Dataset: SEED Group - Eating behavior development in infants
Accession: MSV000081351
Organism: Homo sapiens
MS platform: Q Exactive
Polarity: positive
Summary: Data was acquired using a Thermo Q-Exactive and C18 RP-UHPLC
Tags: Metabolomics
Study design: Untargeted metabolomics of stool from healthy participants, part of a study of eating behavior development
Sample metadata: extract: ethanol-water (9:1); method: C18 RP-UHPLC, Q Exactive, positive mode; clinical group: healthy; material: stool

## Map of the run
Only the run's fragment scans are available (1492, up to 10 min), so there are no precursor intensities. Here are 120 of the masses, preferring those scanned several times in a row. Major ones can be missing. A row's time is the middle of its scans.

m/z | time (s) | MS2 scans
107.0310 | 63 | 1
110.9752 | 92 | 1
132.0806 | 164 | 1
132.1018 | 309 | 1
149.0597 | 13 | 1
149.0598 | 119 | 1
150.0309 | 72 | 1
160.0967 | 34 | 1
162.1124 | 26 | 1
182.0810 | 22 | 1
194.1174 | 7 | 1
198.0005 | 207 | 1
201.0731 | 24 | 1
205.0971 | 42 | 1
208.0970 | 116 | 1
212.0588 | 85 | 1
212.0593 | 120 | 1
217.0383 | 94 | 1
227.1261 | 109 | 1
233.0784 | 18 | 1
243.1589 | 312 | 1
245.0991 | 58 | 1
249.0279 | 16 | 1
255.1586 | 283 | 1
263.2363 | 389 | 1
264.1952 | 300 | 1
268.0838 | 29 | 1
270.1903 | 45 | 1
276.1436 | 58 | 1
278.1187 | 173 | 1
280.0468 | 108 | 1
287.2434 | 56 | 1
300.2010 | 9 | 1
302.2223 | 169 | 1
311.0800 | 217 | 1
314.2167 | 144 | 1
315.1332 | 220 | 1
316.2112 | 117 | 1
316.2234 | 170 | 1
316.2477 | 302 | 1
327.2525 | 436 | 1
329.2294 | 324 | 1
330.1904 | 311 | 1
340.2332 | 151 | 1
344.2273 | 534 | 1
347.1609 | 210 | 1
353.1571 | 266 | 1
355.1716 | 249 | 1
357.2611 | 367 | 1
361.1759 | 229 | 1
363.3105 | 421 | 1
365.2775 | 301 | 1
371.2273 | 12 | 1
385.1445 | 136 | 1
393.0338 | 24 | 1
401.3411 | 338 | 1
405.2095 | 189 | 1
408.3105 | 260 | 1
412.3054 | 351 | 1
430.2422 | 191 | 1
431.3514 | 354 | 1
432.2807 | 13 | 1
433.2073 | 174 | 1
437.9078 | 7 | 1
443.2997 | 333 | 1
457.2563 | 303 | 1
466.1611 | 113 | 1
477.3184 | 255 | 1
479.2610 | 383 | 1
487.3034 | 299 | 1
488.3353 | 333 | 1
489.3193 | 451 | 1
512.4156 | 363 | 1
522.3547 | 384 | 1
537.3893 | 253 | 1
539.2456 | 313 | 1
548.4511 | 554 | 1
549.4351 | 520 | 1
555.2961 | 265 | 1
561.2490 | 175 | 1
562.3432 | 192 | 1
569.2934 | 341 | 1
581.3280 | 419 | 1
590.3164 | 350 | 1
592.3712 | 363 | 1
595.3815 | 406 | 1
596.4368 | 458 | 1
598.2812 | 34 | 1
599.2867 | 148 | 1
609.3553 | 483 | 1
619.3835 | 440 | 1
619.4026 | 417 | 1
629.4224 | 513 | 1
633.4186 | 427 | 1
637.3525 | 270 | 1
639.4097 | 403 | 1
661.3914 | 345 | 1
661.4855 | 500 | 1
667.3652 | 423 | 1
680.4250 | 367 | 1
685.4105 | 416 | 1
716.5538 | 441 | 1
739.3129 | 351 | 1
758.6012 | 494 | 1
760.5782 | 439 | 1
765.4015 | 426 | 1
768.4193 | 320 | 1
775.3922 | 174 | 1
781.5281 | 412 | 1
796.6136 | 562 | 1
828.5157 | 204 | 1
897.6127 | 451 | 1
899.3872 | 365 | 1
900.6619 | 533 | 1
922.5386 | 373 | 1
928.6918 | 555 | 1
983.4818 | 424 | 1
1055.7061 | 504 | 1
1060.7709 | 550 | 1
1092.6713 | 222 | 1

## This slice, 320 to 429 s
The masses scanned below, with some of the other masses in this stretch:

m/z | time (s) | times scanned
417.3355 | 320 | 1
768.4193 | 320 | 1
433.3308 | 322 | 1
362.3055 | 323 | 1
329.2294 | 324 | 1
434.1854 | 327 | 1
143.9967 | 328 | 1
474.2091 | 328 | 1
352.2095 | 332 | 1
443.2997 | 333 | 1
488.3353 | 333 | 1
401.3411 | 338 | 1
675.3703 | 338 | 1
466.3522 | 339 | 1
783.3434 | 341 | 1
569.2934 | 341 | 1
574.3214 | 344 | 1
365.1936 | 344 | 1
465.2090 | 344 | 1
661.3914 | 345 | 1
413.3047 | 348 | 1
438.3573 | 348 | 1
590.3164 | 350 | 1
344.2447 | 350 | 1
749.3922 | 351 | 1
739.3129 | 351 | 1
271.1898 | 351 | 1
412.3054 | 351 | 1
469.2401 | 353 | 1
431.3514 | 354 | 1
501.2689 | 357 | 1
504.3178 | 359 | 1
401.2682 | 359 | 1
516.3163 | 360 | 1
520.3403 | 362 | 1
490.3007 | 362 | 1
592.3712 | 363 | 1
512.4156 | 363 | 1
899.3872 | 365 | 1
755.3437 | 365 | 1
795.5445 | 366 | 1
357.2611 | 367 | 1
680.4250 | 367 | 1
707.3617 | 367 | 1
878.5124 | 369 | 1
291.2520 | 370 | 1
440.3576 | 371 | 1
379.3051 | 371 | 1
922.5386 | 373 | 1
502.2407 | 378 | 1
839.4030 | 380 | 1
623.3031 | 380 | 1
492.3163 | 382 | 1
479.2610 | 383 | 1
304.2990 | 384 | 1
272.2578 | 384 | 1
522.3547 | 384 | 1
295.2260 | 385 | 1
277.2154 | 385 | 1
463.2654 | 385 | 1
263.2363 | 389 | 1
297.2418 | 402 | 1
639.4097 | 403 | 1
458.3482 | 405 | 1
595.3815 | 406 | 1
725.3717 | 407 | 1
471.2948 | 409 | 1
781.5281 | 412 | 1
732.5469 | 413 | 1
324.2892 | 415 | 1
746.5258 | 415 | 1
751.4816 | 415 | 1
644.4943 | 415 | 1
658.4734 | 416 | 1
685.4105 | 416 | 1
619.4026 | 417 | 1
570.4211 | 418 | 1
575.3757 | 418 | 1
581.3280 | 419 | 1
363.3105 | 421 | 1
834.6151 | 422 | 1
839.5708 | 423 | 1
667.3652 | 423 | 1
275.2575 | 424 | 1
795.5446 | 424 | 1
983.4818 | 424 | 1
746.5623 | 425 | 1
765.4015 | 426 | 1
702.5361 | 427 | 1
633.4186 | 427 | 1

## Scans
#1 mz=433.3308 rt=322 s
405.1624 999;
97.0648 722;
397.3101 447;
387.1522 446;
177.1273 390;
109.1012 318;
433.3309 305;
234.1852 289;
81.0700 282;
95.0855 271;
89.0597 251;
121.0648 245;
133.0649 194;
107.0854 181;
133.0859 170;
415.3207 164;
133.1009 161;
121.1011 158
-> Ion formula C27H45O4+; adduct and structure open. Likely class: Steroids and steroid derivatives.

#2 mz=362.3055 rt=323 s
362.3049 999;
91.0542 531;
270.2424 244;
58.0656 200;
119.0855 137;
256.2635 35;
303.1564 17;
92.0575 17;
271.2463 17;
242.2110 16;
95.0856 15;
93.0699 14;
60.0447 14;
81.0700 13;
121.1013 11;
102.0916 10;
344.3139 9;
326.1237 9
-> Assigned product ions: 270.2424 C16H32NO2+, 91.0542 C7H7+. [M]+ of C23H40NO2; a weak lead is C[N+](C)(CCCCCCCCCCCCCC(=O)O)Cc1ccccc1 or something close to it.

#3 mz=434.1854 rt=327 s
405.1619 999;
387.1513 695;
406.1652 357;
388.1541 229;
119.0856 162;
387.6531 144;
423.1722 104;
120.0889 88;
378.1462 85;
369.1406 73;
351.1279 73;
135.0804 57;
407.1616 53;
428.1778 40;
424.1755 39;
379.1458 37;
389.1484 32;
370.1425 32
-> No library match. No confident formula. Small ions: 135.0804 C9H11O+, 119.0856 C9H11+.

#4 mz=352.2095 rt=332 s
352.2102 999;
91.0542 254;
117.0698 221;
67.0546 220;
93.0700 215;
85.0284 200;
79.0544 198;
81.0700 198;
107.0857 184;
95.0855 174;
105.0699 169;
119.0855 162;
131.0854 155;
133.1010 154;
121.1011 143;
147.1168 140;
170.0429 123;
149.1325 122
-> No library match. Formula candidates: C17H29F3NO3+ 0.10; C17H31NNaO5+ 0.09. Small ions: 117.0698 C9H9+, 93.0700 C7H9+, 91.0542 C7H7+, 85.0284 C4H5O2+, 67.0546 C5H7+.

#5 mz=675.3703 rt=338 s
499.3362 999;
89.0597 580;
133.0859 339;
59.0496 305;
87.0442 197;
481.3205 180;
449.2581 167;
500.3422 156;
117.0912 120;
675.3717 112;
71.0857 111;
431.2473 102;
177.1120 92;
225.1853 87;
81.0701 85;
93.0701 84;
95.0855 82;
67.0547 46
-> Ion formula probably C35H56NaO11+.

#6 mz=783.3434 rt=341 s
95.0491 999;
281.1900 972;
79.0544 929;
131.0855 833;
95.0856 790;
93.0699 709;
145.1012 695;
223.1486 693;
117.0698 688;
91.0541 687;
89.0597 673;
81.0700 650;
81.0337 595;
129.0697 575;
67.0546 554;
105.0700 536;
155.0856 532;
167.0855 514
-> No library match. No confident formula. Small ions: 131.0855 C10H11+, 95.0856 C7H11+, 95.0491 C6H7O+, 93.0699 C7H9+, 79.0544 C6H7+.

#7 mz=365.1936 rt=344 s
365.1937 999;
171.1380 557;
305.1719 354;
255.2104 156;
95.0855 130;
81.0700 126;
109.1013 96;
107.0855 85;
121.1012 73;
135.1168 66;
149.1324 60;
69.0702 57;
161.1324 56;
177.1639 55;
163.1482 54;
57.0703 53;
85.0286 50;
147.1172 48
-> Likely formula C18H30O6 ([M+Na]+, ion C18H30NaO6+). This scan alone may not settle the call.

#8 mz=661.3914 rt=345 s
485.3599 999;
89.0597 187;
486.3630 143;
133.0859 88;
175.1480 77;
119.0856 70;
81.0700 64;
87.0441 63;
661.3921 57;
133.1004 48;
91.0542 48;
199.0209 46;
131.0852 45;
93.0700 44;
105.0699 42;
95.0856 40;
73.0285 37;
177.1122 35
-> Likely formula C35H58O10 ([M+Na]+, ion C35H58NaO10+).

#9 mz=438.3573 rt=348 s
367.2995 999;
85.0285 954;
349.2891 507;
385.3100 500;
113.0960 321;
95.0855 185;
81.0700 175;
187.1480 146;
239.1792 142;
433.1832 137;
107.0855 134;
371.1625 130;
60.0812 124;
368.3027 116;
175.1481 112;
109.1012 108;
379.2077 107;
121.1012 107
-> [M+NH4]+ of C26H44O4; a weak lead is CCC(=O)CCC(C)C1CCC2C3C(O)CC4CC(O)CCC4(C)C3CC(O)C12C or something close to it. Likely class: Steroids and steroid derivatives.
Candidates for C26H44O4 [M+NH4]+, with the chance of each:
CCC(=O)CCC(C)C1CCC2C3C(O)CC4CC(O)CCC4(C)C3CC(O)C12C, p=0.40
CC(C=O)CC(C)C1CCC2C3C(O)C(C)C4CC(O)CCC4(C)C3CC(O)C12C, p=0.07
CC(=O)CCC(C)C1CCC2C3C(O)CC4(C)CC(O)CCC4(C)C3CC(O)C12C, p=0.04
CCC(=O)CCC(C)C1CCC2C3CC(O)C4CC(O)CCC4(C)C3CC(O)C12C, p=0.04
something else, p=0.45

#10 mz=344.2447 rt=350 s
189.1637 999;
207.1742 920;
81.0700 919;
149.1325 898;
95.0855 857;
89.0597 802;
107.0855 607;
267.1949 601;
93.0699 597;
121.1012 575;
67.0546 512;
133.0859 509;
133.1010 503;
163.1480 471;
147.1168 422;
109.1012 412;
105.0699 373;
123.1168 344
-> Likely formula C18H30O5 ([M+NH4]+, ion C18H34NO5+).

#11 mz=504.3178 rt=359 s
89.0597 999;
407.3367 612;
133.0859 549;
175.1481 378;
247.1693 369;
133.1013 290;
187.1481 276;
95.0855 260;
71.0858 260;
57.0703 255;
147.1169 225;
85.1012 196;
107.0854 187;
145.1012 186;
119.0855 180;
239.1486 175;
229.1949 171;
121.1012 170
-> Ion formula probably C22H50NO9S+. This scan alone may not settle the call.
Candidates for C22H46O9S [M+NH4]+, with the chance of each:
C12-alkyl-5-ethoxy-sulfate, CCCCCCCCCCCCOCCOCCOCCOCCOCCOS(=O)(=O)O, p=0.22
something else, p=0.78

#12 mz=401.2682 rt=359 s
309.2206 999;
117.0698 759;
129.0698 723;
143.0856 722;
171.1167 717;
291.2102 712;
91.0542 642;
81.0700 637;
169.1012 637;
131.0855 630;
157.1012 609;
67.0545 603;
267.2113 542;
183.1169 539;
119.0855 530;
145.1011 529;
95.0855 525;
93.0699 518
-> A weak lead: MG 22:6;O, C25H38O5, [M+H-H2O]+.

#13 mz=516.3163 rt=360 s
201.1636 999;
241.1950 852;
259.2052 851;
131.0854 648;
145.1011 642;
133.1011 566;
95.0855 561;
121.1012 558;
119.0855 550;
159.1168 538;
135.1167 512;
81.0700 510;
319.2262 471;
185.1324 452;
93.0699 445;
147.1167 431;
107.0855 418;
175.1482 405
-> Level 3: related to the [M+NH4]+ ion of a known compound, C=C1C(OC2OC(CO)C(O)C(O)C2O)CC2C(C)(C)C(O)CCC2(C)C1CCC(C)=CCO, with +O -H2 (+13.9793 Da). Formula C26H42O9, [M+NH4]+. Treat the relationship as a lead only.

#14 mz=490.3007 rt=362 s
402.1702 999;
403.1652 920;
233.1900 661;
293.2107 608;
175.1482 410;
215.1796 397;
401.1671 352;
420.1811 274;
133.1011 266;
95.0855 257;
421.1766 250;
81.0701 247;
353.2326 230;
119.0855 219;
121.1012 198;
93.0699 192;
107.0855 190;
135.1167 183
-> Likely formula C24H40O9 ([M+NH4]+, ion C24H44NO9+).

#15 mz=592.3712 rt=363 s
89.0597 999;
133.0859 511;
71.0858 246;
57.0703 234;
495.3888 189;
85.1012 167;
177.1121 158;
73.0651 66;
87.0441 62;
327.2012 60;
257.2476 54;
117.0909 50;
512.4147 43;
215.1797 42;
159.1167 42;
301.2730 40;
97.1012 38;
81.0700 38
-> [M+NH4]+ of C26H54O11S; a weak lead is CCCCCCCCCCCCOCCOCCOCCOCCOCCOCCOCCOS(=O)(=O)O or something close to it. Likely class: Organic sulfuric acids and derivatives.

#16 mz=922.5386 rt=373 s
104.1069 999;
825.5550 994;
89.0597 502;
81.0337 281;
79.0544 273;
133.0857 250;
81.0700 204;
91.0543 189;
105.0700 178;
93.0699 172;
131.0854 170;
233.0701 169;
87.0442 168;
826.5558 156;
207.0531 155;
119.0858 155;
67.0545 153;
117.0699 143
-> Ion formula probably C40H85NNaO18S+. Another ion of the same compound would help confirm this.

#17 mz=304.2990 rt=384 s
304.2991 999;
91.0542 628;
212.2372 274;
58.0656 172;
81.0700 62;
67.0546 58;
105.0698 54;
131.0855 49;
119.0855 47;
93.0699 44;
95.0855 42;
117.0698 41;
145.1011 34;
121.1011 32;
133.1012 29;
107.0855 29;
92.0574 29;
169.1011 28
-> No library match. Formula candidates: C21H38N+ 0.77. Under C21H38N+: peaks explained: 212.2372 C14H30N+, 91.0542 C7H7+, 81.0700 C6H9+, 58.0656 C3H8N+.

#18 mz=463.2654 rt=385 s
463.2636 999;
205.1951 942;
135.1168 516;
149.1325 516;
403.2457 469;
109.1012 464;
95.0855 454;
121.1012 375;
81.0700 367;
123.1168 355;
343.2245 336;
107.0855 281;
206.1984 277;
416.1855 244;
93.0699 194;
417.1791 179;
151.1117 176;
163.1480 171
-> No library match. No confident formula. Precursor loses C2H4O2 to 403.2457. Small ions: 149.1325 C11H17+, 135.1168 C10H15+, 121.1012 C9H13+, 109.1012 C8H13+, 95.0855 C7H11+.

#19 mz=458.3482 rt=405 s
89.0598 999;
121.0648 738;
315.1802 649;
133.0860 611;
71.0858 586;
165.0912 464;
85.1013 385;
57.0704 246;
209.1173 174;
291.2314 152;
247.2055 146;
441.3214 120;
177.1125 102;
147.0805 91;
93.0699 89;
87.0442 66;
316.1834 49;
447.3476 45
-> Fragments: 315.1802 C16H27O6+, 165.0912 C10H13O2+, 121.0648 C8H9O+, 71.0858 C5H11+. Likely formula C25H44O6 ([M+NH4]+, ion C25H48NO6+).
Candidates for C25H44O6 [M+NH4]+, with the chance of each:
CCCCCCC(C)(C)c1ccc(OCCOCCOCCOCCOCCO)cc1, p=0.28
CCCCCCCCCc1ccc(OCCOCCOCCOCCOCCO)cc1, p=0.14
something else, p=0.58

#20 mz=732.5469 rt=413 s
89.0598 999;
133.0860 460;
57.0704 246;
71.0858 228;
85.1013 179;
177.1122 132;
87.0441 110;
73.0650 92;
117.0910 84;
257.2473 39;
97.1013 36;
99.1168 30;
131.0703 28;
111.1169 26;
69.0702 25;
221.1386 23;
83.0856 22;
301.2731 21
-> Likely formula C36H74O13 ([M+NH4]+, ion C36H78NO13+). Likely class: Organooxygen compounds.
Candidates for C36H74O13 [M+NH4]+, with the chance of each:
CCCCCCCCCCCCOCCOCCOCCOCCOCCOCCOCCOCCOCCOCCOCCOCCO, p=0.46
something else, p=0.54

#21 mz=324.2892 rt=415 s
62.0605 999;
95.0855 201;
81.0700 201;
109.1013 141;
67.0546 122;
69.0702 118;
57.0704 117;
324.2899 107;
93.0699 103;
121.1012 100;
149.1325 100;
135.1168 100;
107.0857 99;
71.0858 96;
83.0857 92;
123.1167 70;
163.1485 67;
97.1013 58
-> Lipid NAE 18:2 (C20H37NO2, [M+H]+); chains and positions are not fixed.

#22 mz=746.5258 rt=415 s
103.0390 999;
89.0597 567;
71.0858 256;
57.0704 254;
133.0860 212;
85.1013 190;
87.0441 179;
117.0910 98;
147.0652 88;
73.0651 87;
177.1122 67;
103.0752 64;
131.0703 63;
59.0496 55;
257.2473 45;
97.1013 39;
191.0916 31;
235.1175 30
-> Peaks explained: 103.0390 C4H7O3+, 89.0597 C4H9O2+, 71.0858 C5H11+, 57.0704 C4H9+. Likely formula C36H72O14 ([M+NH4]+, ion C36H76NO14+). Likely class: Carboxylic acids and derivatives.
Candidates for C36H72O14 [M+NH4]+, with the chance of each:
CCCCCCCCCCCCOCCOCCOCCOCCOCCOCCOCCOCCOCCOCCOCCOCC(=O)O, p=0.49
CCCCCCCCCCCCOCCOCCOC(=O)COCCOCCOCCOCCOCCOCCOCCOCCOCCO (in silico), p=0.04
something else, p=0.47

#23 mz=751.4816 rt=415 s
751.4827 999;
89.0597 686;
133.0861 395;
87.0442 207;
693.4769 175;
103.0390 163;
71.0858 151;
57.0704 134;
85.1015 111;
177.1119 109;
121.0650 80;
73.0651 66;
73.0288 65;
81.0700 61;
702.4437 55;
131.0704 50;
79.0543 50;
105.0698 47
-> Appears at about the same time as scan 22, and the two masses fit one molecule, C36H72O14, as [M+NH4]+ there and [M+Na]+ here. That would make the ion C36H72NaO14+.

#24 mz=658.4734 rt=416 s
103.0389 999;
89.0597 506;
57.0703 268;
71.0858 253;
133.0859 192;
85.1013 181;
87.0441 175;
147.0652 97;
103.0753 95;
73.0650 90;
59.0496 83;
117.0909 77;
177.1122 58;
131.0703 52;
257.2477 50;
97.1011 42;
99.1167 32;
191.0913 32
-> [M+NH4]+ of C32H64O12; a weak lead is CCCCCCCCCCCCOCCOCCOCCOCCOCCOCCOCCOCCOCCOCC(=O)O or something close to it. Likely class: Carboxylic acids and derivatives.

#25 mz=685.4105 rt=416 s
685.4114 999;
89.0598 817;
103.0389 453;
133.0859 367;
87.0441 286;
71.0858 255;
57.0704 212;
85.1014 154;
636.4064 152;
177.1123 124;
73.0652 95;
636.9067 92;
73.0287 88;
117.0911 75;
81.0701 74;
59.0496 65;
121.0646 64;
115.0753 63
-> Appears at about the same time as scan 24, and together they fit one molecule, C32H64O12, as [M+NH4]+ there and [M+2Na-H]+ here. From this scan alone: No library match. No confident formula. Small ions: 103.0389 C4H7O3+, 89.0598 C4H9O2+, 87.0441 C4H7O2+, 71.0858 C5H11+, 57.0704 C4H9+.

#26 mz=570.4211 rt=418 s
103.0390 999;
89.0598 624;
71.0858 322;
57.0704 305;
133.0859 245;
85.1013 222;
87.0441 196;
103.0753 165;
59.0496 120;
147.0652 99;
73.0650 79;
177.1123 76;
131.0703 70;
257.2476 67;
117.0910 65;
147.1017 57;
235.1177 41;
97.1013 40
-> [M+NH4]+ of C28H56O10; a weak lead is CCCCCCCCCCCCOCCOCCOCCOCCOCCOCCOCCOCC(=O)O or something close to it.

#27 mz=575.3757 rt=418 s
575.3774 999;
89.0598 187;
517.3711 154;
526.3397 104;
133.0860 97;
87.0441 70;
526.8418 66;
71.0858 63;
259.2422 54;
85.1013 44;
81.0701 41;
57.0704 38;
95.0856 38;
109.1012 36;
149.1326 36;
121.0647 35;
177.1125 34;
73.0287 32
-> Elutes with scan 26, and the two masses fit one molecule, C28H56O10, as [M+NH4]+ there and [M+Na]+ here. The ion is then C28H56NaO10+.

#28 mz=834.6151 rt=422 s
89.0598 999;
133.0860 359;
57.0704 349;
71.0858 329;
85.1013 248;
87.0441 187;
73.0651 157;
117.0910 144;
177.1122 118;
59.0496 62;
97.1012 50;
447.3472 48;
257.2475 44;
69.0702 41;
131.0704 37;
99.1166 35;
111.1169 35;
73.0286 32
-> Assigned product ions: 89.0598 C4H9O2+, 57.0704 C4H9+. Likely formula C41H84O15 ([M+NH4]+, ion C41H88NO15+). Likely class: Organooxygen compounds.
Candidates for C41H84O15 [M+NH4]+, with the chance of each:
CCCCCCCCCCCCCOCCOCCOCCOCCOCCOCCOCCOCCOCCOCCOCCOCCOCCOCCO, p=0.28
CC(C)CCCCCCCCCCOCCOCCOCCOCCOCCOCCOCCOCCOCCOCCOCCOCCOCCOCCO, p=0.06
something else, p=0.66

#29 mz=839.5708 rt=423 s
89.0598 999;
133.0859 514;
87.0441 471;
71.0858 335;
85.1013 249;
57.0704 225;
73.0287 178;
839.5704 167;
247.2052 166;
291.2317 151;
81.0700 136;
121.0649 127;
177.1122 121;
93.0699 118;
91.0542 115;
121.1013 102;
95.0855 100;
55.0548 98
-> Appears at about the same time as scan 28, and together they fit one molecule, C41H84O15, as [M+NH4]+ there and [M+Na]+ here. The ion is then C41H84NaO15+.

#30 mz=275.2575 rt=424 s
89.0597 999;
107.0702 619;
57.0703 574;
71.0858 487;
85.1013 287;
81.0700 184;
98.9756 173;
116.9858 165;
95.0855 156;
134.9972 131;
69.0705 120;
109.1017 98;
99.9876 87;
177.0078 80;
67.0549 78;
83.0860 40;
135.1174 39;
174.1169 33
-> Assigned ions: 107.0702 C4H11O3+, 57.0703 C4H9+. [M+H]+ of C16H34O3; probably 2-(2-dodecoxyethoxy)ethanol, CCCCCCCCCCCCOCCOCCO or a near isomer. Likely class: Organooxygen compounds.

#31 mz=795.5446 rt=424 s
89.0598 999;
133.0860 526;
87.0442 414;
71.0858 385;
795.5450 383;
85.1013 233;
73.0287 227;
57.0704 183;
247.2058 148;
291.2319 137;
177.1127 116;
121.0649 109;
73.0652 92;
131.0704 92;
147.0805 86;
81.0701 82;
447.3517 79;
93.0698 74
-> Likely formula C39H80O14 ([M+Na]+, ion C39H80NaO14+). Likely class: Organooxygen compounds. Another ion of the same compound would help confirm this.

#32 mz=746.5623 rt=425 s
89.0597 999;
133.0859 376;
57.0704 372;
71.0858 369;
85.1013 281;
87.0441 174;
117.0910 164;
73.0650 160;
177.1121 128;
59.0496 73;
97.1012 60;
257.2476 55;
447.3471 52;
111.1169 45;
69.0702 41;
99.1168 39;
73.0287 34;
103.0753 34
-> Likely formula C37H76O13 ([M+NH4]+, ion C37H80NO13+). Likely class: Organooxygen compounds.

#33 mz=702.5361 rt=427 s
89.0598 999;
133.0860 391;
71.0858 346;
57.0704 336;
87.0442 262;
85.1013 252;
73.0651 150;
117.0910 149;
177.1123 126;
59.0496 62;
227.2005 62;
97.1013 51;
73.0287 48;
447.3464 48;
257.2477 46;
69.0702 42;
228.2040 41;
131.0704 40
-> Assigned product ions: 89.0598 C4H9O2+, 87.0442 C4H7O2+, 85.1013 C6H13+, 73.0651 C4H9O+, 71.0858 C5H11+, 57.0704 C4H9+. Likely formula C35H72O12 ([M+NH4]+, ion C35H76NO12+). Likely class: Organooxygen compounds.

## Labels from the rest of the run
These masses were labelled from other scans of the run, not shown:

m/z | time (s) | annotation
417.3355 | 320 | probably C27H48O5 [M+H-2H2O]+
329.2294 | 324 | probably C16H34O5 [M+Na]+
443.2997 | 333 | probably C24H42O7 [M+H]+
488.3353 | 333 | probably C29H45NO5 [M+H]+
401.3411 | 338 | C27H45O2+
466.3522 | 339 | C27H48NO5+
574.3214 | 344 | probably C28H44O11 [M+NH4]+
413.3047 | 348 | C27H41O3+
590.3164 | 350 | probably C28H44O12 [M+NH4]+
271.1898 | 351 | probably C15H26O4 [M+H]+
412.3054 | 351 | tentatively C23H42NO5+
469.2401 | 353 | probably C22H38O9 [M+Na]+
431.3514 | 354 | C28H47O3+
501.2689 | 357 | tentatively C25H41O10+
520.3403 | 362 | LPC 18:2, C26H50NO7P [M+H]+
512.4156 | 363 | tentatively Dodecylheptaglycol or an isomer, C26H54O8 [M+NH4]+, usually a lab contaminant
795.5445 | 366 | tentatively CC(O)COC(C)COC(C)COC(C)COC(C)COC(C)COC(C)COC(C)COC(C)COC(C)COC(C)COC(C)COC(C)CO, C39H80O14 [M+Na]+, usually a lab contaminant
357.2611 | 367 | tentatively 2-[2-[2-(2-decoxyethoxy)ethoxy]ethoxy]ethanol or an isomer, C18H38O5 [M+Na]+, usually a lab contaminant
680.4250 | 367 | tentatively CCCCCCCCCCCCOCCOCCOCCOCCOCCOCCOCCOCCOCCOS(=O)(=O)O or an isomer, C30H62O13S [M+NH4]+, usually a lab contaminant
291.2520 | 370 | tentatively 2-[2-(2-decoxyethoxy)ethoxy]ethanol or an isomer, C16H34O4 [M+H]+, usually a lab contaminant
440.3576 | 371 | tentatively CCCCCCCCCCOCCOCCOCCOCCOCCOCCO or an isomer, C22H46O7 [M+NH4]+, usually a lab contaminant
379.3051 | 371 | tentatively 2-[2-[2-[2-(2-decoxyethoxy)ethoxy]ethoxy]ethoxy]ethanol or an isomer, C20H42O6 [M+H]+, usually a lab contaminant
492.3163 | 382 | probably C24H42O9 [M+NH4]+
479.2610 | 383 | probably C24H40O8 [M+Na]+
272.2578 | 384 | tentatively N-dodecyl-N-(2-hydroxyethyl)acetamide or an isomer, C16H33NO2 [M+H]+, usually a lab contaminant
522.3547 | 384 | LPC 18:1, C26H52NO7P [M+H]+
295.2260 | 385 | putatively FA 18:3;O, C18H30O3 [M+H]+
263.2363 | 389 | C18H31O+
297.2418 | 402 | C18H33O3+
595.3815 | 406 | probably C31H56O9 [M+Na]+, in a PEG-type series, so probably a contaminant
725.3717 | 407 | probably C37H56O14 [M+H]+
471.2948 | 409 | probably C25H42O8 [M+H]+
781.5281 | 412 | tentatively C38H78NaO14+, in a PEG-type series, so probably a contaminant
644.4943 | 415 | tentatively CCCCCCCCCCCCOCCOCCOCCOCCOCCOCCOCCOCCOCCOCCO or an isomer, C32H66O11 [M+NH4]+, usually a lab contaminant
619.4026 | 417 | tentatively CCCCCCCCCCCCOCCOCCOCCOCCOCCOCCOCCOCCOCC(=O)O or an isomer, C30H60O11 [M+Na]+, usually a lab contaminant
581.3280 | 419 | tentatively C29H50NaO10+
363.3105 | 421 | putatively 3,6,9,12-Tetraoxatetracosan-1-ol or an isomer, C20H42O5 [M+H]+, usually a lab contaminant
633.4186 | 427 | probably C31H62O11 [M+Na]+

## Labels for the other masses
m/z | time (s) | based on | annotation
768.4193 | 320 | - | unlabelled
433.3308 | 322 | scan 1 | C27H45O4+
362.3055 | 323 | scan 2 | tentatively C[N+](C)(CCCCCCCCCCCCCC(=O)O)Cc1ccccc1 or an isomer, C23H40NO2 [M]+
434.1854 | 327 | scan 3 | unlabelled
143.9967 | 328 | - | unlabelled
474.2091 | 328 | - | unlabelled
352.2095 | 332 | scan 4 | unlabelled
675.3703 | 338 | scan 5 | tentatively C35H56NaO11+
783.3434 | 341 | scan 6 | unlabelled
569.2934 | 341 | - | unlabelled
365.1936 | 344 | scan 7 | probably C18H30O6 [M+Na]+
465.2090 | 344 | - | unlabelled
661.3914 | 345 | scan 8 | probably C35H58O10 [M+Na]+
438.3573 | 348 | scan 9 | tentatively CCC(=O)CCC(C)C1CCC2C3C(O)CC4CC(O)CCC4(C)C3CC(O)C12C or an isomer, C26H44O4 [M+NH4]+
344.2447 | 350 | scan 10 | probably C18H30O5 [M+NH4]+
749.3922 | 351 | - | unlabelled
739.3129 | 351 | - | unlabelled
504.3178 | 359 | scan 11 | tentatively C22H50NO9S+, in a PEG-type series, so probably a contaminant
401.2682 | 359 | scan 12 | tentatively MG 22:6;O, C25H38O5 [M+H-H2O]+
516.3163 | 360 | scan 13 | probably C26H42O9 [M+NH4]+
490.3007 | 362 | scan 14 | probably C24H40O9 [M+NH4]+
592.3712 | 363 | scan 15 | tentatively CCCCCCCCCCCCOCCOCCOCCOCCOCCOCCOCCOS(=O)(=O)O or an isomer, C26H54O11S [M+NH4]+, usually a lab contaminant
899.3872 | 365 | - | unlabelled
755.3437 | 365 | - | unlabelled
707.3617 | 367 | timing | probably [M+2Na-H]+ of the molecule that gives 680.4250 (C30H62O13S), usually a lab contaminant
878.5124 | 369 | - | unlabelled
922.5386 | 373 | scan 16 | tentatively C40H85NNaO18S+
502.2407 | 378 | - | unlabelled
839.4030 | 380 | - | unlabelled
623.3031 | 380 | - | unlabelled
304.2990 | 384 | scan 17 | unlabelled
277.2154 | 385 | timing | probably [M+H-H2O]+ of the molecule that gives 295.2260 (putatively FA 18:3;O)
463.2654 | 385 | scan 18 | unlabelled
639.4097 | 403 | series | likely an ethoxylated polymer, one of a series 44.026 Da apart in neutral mass
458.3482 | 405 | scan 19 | probably C25H44O6 [M+NH4]+, in a PEG-type series, so probably a contaminant
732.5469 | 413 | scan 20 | probably C36H74O13 [M+NH4]+, in a PEG-type series, so probably a contaminant
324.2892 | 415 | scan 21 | NAE 18:2, C20H37NO2 [M+H]+
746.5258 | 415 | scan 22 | probably C36H72O14 [M+NH4]+
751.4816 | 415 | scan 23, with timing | probably [M+Na]+ of the molecule that gives 746.5258 (C36H72O14)
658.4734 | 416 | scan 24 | tentatively CCCCCCCCCCCCOCCOCCOCCOCCOCCOCCOCCOCCOCCOCC(=O)O or an isomer, C32H64O12 [M+NH4]+, usually a lab contaminant
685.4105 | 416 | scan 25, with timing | probably [M+2Na-H]+ of the molecule that gives 658.4734 (C32H64O12), usually a lab contaminant
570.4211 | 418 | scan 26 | tentatively CCCCCCCCCCCCOCCOCCOCCOCCOCCOCCOCCOCC(=O)O or an isomer, C28H56O10 [M+NH4]+, usually a lab contaminant
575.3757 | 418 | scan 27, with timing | probably [M+Na]+ of the molecule that gives 570.4211 (tentatively CCCCCCCCCCCCOCCOCCOCCOCCOCCOCCOCCOCC(=O)O or an isomer), usually a lab contaminant
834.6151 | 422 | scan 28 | probably C41H84O15 [M+NH4]+
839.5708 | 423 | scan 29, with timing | probably [M+Na]+ of the molecule that gives 834.6151 (C41H84O15)
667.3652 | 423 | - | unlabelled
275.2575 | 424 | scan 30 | likely 2-(2-dodecoxyethoxy)ethanol or an isomer, C16H34O3 [M+H]+, usually a lab contaminant
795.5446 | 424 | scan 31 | probably C39H80O14 [M+Na]+
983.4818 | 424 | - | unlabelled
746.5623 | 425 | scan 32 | probably C37H76O13 [M+NH4]+
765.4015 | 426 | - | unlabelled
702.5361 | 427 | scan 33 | probably C35H72O12 [M+NH4]+

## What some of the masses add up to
- At 367 s, 2 masses probably come from one molecule, tentatively CCCCCCCCCCCCOCCOCCOCCOCCOCCOCCOCCOCCOCCOS(=O)(=O)O or an isomer (C30H62O13S), usually a lab contaminant: 680.4250 [M+NH4]+ and 707.3617 [M+2Na-H]+.
- At 385 s, 2 masses probably come from one molecule, putatively FA 18:3;O (C18H30O3): 295.2260 [M+H]+ and 277.2154 [M+H-H2O]+.
- At 415 s, 2 masses probably come from one molecule, C36H72O14: 746.5258 [M+NH4]+ and 751.4816 [M+Na]+.
- At 416 s, 2 masses probably come from one molecule, tentatively CCCCCCCCCCCCOCCOCCOCCOCCOCCOCCOCCOCCOCCOCC(=O)O or an isomer (C32H64O12), usually a lab contaminant: 658.4734 [M+NH4]+ and 685.4105 [M+2Na-H]+.
- At 418 s, 2 masses probably come from one molecule, tentatively CCCCCCCCCCCCOCCOCCOCCOCCOCCOCCOCCOCC(=O)O or an isomer (C28H56O10), usually a lab contaminant: 570.4211 [M+NH4]+ and 575.3757 [M+Na]+.
- At 422 s, 2 masses probably come from one molecule, C41H84O15: 834.6151 [M+NH4]+ and 839.5708 [M+Na]+.